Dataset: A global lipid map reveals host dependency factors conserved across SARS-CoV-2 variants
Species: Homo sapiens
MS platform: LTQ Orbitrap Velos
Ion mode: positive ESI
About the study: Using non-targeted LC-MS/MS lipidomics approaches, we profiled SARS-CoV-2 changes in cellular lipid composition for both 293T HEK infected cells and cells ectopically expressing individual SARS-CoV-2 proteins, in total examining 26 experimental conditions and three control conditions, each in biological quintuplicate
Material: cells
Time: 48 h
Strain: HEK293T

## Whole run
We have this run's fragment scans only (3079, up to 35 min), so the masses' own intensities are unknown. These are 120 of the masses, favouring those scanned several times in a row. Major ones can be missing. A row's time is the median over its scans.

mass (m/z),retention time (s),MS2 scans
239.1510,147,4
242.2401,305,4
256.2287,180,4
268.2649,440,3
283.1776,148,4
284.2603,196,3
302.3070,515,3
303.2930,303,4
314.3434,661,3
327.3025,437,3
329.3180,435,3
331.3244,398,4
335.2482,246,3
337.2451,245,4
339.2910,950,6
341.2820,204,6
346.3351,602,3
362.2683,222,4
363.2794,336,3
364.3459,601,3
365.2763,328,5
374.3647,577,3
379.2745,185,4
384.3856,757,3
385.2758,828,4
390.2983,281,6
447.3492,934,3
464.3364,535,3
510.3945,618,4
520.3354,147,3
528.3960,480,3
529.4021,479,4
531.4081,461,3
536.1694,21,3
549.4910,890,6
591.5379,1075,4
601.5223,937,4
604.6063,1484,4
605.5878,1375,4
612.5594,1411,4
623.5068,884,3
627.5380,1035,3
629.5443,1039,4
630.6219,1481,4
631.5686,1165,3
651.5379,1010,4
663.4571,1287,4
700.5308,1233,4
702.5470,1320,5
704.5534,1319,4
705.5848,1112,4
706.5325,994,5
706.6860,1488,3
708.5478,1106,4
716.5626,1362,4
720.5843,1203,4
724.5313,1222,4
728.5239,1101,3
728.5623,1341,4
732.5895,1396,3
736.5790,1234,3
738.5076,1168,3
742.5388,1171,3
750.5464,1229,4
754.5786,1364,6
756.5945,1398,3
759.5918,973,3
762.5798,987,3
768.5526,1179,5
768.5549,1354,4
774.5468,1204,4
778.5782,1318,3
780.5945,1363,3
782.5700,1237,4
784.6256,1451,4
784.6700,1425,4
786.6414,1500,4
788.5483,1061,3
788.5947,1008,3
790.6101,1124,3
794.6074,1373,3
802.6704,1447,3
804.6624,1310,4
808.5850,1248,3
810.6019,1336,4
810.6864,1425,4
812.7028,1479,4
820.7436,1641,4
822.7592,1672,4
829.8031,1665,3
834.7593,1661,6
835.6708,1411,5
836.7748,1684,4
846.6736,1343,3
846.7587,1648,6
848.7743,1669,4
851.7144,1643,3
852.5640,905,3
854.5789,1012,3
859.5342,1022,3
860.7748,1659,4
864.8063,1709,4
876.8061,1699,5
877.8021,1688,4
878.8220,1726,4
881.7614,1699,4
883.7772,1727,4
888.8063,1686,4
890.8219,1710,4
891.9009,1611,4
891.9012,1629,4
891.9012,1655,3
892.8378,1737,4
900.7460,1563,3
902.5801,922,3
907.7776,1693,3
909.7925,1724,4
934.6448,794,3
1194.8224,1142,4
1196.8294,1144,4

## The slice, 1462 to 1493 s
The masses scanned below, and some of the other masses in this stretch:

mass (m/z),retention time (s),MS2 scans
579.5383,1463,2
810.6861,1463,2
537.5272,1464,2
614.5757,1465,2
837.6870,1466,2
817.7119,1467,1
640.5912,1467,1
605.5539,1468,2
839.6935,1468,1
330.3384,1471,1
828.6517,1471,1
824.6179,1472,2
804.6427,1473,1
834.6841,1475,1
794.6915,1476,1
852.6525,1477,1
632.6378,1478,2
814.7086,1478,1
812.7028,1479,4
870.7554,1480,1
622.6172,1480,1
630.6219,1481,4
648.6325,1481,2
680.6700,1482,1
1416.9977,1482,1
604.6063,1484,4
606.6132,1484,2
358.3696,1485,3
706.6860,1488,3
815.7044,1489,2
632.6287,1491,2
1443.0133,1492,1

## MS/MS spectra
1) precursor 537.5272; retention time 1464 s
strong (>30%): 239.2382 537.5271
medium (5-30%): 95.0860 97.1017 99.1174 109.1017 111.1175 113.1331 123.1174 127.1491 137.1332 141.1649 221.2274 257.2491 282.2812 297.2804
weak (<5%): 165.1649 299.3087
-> Tentative formulas, best first: C35H69O3+ 0.87. The first would be C35H68O3 as [M+H]+. Under C35H69O3+: assigned ions: 297.2804 C19H37O2+, 257.2491 C16H33O2+, 239.2382 C16H31O+, 221.2274 C16H29+, 165.1649 C12H21+, 141.1649 C10H21+, 137.1332 C10H17+, 127.1491 C9H19+, 123.1174 C9H15+, 113.1331 C8H17+, 111.1175 C8H15+, 109.1017 C8H13+, 99.1174 C7H15+, 97.1017 C7H13+, 95.0860 C7H11+. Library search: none.

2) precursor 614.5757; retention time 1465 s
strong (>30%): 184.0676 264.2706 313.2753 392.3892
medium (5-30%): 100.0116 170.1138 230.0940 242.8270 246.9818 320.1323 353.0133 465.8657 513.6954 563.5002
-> Ion formula probably C37H76NO5+.

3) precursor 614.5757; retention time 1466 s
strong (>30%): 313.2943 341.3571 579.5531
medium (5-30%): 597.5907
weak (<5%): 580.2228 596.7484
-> Ion formula C37H76NO5+; adduct and structure open. This scan alone may not settle the call. Some main peaks are unassigned, so the spectrum may be mixed.

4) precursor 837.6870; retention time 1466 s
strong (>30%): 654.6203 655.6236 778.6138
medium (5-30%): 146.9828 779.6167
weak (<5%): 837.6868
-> Ion C47H95N2NaO6P+, likely [M+Na]+ of C47H95N2O6P; structure open. Confidence 0.99. Likely class: Sphingolipids.
Peaks:
  146.9828 C2H5NaO4P+
  778.6138 C44H86NNaO6P+ loss of C3H9N
  837.6868 C47H95N2NaO6P+ precursor

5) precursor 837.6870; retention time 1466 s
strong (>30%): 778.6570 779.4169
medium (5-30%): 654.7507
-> Ion formula C47H95N2NaO6P+; adduct and structure open. This scan alone may not settle the call.

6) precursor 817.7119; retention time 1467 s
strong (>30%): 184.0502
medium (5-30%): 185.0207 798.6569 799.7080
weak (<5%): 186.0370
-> Ion formula probably C47H96N2O6P+. What was isolated is the M+2 isotope of that ion. Confidence 0.55.

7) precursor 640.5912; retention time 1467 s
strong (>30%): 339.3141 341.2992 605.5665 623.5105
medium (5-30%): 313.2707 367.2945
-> Ion formula probably C39H78NO5+. Some main peaks are unassigned, so the spectrum may be mixed.

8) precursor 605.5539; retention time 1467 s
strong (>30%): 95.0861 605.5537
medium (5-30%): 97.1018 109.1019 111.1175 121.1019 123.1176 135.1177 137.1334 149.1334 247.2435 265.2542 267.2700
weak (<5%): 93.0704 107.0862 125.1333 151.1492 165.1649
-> Ion C39H73O4+, likely [M+H-H2O]+ of C39H74O5; structure open. Confidence 0.95. Likely class: Glycerolipids.
Peaks:
  93.0704 C7H9+
  95.0861 C7H11+
  97.1018 C7H13+
  107.0862 C8H11+
  109.1019 C8H13+
  111.1175 C8H15+
  121.1019 C9H13+
  123.1176 C9H15+
  125.1333 C9H17+
  135.1177 C10H15+
  137.1334 C10H17+
  149.1334 C11H17+
  151.1492 C11H19+
  165.1649 C12H21+
  247.2435 C18H31+
  265.2542 C18H33O+
  267.2700 C18H35O+
  605.5537 C39H73O4+ precursor

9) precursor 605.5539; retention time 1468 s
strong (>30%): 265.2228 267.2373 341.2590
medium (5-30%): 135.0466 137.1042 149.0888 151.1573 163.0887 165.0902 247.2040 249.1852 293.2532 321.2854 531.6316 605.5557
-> Ion formula C39H73O4+; adduct and structure open. This scan alone may not settle the call. Some main peaks are unassigned, so the spectrum may be mixed.

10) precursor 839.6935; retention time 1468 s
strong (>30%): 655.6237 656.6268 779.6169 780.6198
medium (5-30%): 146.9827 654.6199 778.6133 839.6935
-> Ion formula probably C47H95N2NaO6P+. What was isolated is the M+2 isotope of that ion. Confidence 0.58.

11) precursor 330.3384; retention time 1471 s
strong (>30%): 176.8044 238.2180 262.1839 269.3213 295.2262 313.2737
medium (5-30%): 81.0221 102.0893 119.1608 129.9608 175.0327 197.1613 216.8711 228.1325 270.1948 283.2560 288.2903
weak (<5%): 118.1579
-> Ion formula C20H44NO2+; adduct and structure open. Some main peaks are unassigned, so the spectrum may be mixed.

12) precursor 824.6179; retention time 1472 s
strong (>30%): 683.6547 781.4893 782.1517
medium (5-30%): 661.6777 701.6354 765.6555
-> Ion formula C45H88NNaO8P+; adduct and structure open. This scan alone may not settle the call. Some main peaks are unassigned, so the spectrum may be mixed.

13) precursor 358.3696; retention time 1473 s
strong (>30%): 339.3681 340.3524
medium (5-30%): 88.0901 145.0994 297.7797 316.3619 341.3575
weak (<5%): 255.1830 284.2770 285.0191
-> Ion formula probably C22H48NO2+. Some main peaks are unassigned, so the spectrum may be mixed.

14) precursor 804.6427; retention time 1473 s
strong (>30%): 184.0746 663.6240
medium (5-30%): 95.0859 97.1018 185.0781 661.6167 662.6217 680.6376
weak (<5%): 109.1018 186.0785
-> Ion formula probably C45H89NO8P+. What was isolated is the M+2 isotope of that ion. Confidence 0.63.

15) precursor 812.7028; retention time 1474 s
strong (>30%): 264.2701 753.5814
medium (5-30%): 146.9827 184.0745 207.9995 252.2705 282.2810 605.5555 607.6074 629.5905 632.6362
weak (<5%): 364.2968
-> Fragments are those of a hexosylceramide. Mass fits HexCer 18:1;O2/24:0, C48H93NO8, as [M+H]+.
Peaks:
  252.2705 C17H34N+
  264.2701 C18H34N+
  282.2810 C18H36NO+
  605.5555 C39H73O4+
  607.6074 C40H79O3+
  632.6362 C42H82NO2+

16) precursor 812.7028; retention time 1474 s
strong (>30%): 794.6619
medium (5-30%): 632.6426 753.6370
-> Ion formula C48H94NO8+; adduct and structure open. This scan alone may not settle the call.

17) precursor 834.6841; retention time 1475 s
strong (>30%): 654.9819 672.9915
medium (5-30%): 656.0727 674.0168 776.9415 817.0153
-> Appears at about the same time as scan 15, and the two masses fit one molecule, C48H93NO8, as [M+H]+ there and [M+Na]+ here. That would make the ion C48H93NNaO8+.

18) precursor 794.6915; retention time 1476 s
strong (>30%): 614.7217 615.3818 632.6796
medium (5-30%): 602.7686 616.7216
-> Ion formula probably C48H92NO7+. This scan alone may not settle the call. Some main peaks are unassigned, so the spectrum may be mixed.

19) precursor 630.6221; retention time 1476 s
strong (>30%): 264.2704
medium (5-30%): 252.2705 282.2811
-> [M+H-H2O]+ of Cer 18:1;O2/24:1, C42H81NO3 (rule-based lipid annotation). Double-bond positions are not determined.
Peaks:
  252.2705 C17H34N+
  264.2704 C18H34N+
  282.2811 C18H36NO+

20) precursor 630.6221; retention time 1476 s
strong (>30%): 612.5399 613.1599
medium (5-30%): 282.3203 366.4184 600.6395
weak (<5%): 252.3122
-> Ion formula C42H80NO2+; adduct and structure open. This scan alone may not settle the call. Some main peaks are unassigned, so the spectrum may be mixed.

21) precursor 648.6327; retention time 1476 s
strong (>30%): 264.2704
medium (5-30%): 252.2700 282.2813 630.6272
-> Comes out with scan 19, and together they fit one molecule, C42H81NO3, as [M+H-H2O]+ there and [M+H]+ here. ceramide; Cer 18:1;O2/24:1; C42H81NO3; [M+H]+.
Peaks:
  252.2700 C17H34N+
  264.2704 C18H34N+
  282.2813 C18H36NO+

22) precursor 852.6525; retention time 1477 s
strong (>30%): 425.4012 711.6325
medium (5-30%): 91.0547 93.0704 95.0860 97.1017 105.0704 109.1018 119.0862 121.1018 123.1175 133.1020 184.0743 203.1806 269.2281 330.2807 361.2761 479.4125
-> Ion formula C49H91NO8P+; adduct and structure open. Confidence 0.99. Likely class: Glycerophospholipids.
Peaks:
  91.0547 C7H7+
  93.0704 C7H9+
  95.0860 C7H11+
  97.1017 C7H13+
  105.0704 C8H9+
  109.1018 C8H13+
  119.0862 C9H11+
  121.1018 C9H13+
  123.1175 C9H15+
  133.1020 C10H13+
  184.0743 C5H15NO4P+
  203.1806 C15H23+
  269.2281 C20H29+
  330.2807 C22H36NO+
  361.2761 C23H37O3+
  425.4012 C27H53O3+
  479.4125 C30H55O4+
  711.6325 C47H83O4+

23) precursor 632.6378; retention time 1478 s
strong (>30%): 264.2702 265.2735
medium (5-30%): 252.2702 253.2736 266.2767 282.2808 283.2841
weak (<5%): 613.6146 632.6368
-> Ion formula C42H82NO2+; adduct and structure open. Confidence 1.00. Likely class: Sphingolipids.
Peaks:
  252.2702 C17H34N+
  264.2702 C18H34N+
  282.2808 C18H36NO+
  632.6368 C42H82NO2+ precursor

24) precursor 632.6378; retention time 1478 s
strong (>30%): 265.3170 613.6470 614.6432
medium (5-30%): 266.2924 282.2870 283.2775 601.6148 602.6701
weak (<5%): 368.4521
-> Reads as inorganic or metal-containing ion. This scan alone may not settle the call. Confidence 0.78.

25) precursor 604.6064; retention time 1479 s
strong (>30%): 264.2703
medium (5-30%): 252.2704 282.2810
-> Fragments are those of a ceramide. Mass fits Cer 18:1;O2/22:0, C40H79NO3, as [M+H-H2O]+.
Peaks:
  252.2704 C17H34N+
  264.2703 C18H34N+
  282.2810 C18H36NO+

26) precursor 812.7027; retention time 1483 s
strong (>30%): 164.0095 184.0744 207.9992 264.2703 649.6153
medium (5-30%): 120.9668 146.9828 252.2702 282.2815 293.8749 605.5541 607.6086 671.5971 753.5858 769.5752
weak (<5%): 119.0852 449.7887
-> Lipid: HexCer 18:1;O2/24:0 (C48H93NO8, [M+H]+).
Peaks:
  119.0852 C9H11+
  252.2702 C17H34N+
  264.2703 C18H34N+
  282.2815 C18H36NO+
  605.5541 C39H73O4+
  649.6153 C42H81O4+

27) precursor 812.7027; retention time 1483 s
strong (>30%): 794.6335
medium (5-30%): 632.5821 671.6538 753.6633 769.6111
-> Ion formula C48H94NO8+; adduct and structure open. This scan alone may not settle the call. Some main peaks are unassigned, so the spectrum may be mixed.

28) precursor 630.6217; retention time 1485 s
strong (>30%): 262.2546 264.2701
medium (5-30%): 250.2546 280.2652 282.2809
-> Fragments are those of a ceramide. Mass fits Cer 42:2;O2, C42H81NO3, as [M+H-H2O]+.
Peaks:
  250.2546 C17H32N+
  262.2546 C18H32N+
  264.2701 C18H34N+
  280.2652 C18H34NO+
  282.2809 C18H36NO+

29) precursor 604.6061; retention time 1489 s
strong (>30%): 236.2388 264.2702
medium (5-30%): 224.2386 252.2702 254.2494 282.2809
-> [M+H-H2O]+ of Cer 40:1;O2, C40H79NO3 (rule-based lipid annotation). Only the total of carbons and double bonds is known.
Peaks:
  224.2386 C15H30N+
  236.2388 C16H30N+
  252.2702 C17H34N+
  254.2494 C16H32NO+
  264.2702 C18H34N+
  282.2809 C18H36NO+

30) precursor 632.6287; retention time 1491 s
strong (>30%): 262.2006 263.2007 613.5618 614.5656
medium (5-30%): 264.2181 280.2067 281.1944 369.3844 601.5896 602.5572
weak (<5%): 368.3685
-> Ion formula probably C42H80NO2+. What was isolated is the M+2 isotope of that ion.

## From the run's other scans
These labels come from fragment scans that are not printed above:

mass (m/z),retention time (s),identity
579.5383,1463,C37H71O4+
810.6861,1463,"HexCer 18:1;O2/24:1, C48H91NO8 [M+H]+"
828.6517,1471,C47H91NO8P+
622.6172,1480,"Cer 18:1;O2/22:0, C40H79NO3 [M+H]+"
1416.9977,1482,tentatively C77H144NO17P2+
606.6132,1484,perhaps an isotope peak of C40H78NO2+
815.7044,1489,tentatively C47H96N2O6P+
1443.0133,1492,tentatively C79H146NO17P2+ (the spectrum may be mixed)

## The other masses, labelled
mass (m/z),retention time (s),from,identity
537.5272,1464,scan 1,unknown
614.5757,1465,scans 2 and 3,tentatively C37H76NO5+
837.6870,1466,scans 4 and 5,probably C47H95N2O6P [M+Na]+
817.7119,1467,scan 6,perhaps an isotope peak of C47H96N2O6P+
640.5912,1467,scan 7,tentatively C39H78NO5+ (the spectrum may be mixed)
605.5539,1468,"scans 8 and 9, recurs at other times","probably C39H74O5 [M+H-H2O]+ (perhaps background, or a peak's tail)"
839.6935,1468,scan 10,perhaps an isotope peak of C47H95N2NaO6P+
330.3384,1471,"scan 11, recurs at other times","probably C20H44NO2+ (the spectrum may be mixed) (perhaps background, or a peak's tail)"
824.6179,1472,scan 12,probably C45H88NNaO8P+ (the spectrum may be mixed)
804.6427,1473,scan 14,perhaps an isotope peak of C45H89NO8P+
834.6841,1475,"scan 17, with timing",probably [M+Na]+ of the molecule that gives 812.7028 (HexCer 18:1;O2/24:0)
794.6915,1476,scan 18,tentatively C48H92NO7+ (the spectrum may be mixed)
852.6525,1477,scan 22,C49H91NO8P+
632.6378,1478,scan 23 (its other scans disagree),C42H82NO2+
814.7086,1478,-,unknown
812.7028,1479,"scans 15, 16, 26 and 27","HexCer 18:1;O2/24:0, C48H93NO8 [M+H]+"
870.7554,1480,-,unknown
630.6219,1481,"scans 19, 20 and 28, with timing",probably [M+H-H2O]+ of the molecule that gives 648.6325 (Cer 18:1;O2/24:1)
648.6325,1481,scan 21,"Cer 18:1;O2/24:1, C42H81NO3 [M+H]+"
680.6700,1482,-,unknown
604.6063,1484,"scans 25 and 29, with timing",probably [M+H-H2O]+ of the molecule that gives 622.6172 (Cer 18:1;O2/22:0)
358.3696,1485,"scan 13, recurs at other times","tentatively C22H48NO2+ (the spectrum may be mixed) (perhaps background, or a peak's tail)"
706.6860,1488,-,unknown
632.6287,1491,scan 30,perhaps an isotope peak of C42H80NO2+

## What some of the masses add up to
- At 1479 s, 2 masses probably come from one molecule, HexCer 18:1;O2/24:0 (C48H93NO8): 812.7028 [M+H]+ and 834.6841 [M+Na]+.
- At 1480 s, 2 masses probably come from one molecule, Cer 18:1;O2/22:0 (C40H79NO3): 622.6172 [M+H]+ and 604.6063 [M+H-H2O]+.
- At 1481 s, 2 masses probably come from one molecule, Cer 18:1;O2/24:1 (C42H81NO3): 648.6325 [M+H]+ and 630.6219 [M+H-H2O]+.